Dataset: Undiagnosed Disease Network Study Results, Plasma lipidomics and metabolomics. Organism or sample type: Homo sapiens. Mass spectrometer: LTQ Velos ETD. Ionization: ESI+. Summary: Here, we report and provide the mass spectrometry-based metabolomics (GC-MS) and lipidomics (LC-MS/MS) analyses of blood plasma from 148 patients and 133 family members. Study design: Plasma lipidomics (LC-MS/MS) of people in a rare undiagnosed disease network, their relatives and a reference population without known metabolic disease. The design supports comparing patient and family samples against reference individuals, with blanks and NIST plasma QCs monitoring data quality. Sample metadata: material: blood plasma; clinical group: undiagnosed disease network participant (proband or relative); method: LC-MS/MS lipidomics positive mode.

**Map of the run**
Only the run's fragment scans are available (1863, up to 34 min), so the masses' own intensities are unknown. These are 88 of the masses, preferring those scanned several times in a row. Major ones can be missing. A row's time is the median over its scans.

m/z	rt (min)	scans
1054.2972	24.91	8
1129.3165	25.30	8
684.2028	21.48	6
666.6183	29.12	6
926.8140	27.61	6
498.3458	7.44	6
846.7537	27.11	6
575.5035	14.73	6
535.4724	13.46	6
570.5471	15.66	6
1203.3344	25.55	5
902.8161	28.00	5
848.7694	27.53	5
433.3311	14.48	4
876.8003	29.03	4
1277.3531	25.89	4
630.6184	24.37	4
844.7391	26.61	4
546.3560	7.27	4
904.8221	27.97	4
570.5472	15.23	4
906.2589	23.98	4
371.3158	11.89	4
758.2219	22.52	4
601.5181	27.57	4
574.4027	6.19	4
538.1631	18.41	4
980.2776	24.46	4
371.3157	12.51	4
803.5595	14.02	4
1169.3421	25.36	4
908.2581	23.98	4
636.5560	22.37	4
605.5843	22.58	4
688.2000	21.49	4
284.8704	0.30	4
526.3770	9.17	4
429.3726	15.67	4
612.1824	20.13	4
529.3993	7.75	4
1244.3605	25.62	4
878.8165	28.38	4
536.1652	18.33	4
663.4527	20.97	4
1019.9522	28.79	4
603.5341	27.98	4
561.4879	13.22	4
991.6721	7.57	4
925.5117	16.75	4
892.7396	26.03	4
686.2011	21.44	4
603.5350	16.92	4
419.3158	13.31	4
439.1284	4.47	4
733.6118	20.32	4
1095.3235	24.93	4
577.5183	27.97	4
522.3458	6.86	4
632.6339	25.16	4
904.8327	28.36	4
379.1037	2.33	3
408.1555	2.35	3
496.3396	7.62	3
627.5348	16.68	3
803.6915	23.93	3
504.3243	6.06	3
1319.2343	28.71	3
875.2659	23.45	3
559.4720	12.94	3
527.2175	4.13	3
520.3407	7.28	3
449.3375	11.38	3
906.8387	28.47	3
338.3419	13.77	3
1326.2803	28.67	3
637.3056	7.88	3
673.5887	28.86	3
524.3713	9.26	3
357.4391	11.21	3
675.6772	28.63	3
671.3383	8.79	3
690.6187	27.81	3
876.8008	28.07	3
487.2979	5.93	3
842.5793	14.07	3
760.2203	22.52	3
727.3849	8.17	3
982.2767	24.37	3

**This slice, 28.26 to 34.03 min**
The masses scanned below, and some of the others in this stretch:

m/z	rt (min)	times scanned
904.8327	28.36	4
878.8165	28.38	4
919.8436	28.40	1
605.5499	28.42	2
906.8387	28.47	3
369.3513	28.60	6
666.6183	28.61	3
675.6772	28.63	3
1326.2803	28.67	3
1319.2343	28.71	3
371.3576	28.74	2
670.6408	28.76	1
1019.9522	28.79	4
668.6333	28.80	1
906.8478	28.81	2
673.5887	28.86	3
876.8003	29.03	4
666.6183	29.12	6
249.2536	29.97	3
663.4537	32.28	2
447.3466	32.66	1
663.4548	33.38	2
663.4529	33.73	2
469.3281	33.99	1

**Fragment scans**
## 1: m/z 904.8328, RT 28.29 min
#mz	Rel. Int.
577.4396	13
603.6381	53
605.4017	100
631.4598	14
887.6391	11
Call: Tentative composition C57H110NO6+. Much of the strong signal is not assigned to this ion.

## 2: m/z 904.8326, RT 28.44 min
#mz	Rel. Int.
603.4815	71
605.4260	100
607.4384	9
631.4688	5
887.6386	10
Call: Tentative composition C57H110NO6+. Much of the strong signal is not assigned to this ion.

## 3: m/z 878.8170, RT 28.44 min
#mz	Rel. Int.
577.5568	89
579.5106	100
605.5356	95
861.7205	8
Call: Tentative composition C55H108NO6+.
Fragment ions: 605.5356: C38H71NO4+•; 577.5568: C38H73O3+

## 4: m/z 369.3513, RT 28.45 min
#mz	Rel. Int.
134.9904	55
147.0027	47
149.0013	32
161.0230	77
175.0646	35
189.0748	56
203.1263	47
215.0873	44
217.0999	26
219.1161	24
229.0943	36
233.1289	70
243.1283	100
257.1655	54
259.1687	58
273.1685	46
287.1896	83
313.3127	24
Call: The ion is C27H45+. This scan alone may not settle the call. Much of the strong signal is not assigned to this ion.

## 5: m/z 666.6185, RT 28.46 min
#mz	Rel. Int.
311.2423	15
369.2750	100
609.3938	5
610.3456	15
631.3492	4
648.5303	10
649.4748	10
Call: Tentative composition C45H80NO2+. This scan alone may not settle the call. Much of the strong signal is not assigned to this ion.

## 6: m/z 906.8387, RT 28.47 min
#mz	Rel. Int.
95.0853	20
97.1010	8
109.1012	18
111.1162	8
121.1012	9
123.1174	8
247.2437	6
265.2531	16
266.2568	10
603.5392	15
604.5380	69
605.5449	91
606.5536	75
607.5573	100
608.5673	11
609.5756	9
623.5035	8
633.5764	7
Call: Tentative composition C57H110NO6+. The selected precursor is its M+2 isotope peak.

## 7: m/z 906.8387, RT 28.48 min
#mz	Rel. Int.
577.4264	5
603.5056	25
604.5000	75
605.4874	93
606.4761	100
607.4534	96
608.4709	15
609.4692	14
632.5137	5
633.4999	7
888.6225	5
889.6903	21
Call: Tentative composition C57H110NO6+. The selected precursor is its M+2 isotope peak.

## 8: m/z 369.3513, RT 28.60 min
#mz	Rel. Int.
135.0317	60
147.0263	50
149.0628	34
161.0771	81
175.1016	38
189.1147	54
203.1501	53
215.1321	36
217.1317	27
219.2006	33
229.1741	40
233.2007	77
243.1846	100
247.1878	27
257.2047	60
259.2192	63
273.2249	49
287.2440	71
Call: The ion is C27H45+. This scan alone may not settle the call. Much of the strong signal is not assigned to this ion.

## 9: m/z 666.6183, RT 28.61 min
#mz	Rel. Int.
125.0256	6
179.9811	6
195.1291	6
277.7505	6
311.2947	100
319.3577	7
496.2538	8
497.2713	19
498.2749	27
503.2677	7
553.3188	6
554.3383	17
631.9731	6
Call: Tentatively the lipid CE 18:2 (C45H76O2, [M+NH4]+). This scan alone may not settle the call.
Fragment ions: 311.2947: C20H39O2+

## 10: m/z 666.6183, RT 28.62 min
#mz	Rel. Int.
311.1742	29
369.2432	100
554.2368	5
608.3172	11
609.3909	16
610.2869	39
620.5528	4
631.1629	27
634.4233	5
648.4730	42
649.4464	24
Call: The ion is C45H80NO2+. This scan alone may not settle the call. Much of the strong signal is not assigned to this ion.

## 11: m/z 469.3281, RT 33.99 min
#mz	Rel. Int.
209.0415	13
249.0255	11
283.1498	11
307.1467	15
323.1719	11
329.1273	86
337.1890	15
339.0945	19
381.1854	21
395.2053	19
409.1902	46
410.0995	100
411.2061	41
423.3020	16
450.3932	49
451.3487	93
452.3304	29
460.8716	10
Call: Tentative composition C28H46NaO4+. Another ion of the same compound would help confirm this.

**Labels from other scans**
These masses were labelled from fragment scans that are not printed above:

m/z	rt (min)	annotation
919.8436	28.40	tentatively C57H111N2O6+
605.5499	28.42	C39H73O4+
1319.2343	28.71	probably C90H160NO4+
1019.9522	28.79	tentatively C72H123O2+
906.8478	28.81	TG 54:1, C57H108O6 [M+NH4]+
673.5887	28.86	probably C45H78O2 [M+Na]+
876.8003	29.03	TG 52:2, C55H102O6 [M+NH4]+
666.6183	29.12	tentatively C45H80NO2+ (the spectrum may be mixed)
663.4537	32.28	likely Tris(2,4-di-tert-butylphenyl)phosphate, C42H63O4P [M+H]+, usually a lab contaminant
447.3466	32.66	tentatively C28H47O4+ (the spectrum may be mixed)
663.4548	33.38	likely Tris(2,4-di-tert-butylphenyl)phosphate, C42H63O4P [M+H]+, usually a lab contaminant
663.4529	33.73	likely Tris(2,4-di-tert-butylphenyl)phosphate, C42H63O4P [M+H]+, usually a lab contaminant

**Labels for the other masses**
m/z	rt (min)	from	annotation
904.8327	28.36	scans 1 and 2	tentatively C57H110NO6+ (the spectrum may be mixed)
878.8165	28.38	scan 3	tentatively C55H108NO6+
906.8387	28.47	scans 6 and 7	perhaps an isotope peak of C57H110NO6+
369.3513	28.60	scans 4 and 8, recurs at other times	probably C27H45+ (the spectrum may be mixed) (perhaps background, or a peak's tail)
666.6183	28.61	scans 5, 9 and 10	tentatively CE 18:2, C45H76O2 [M+NH4]+
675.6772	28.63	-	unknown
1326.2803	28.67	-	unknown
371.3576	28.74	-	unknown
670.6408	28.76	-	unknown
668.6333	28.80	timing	probably [M+NH4]+ of the molecule that gives 673.5887 (C45H78O2)
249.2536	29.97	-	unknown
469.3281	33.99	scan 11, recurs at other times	tentatively C28H46NaO4+ (perhaps background, or a peak's tail)

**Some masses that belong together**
- At 28.86 min, 2 masses probably come from one molecule, C45H78O2: 673.5887 [M+Na]+ and 668.6333 [M+NH4]+.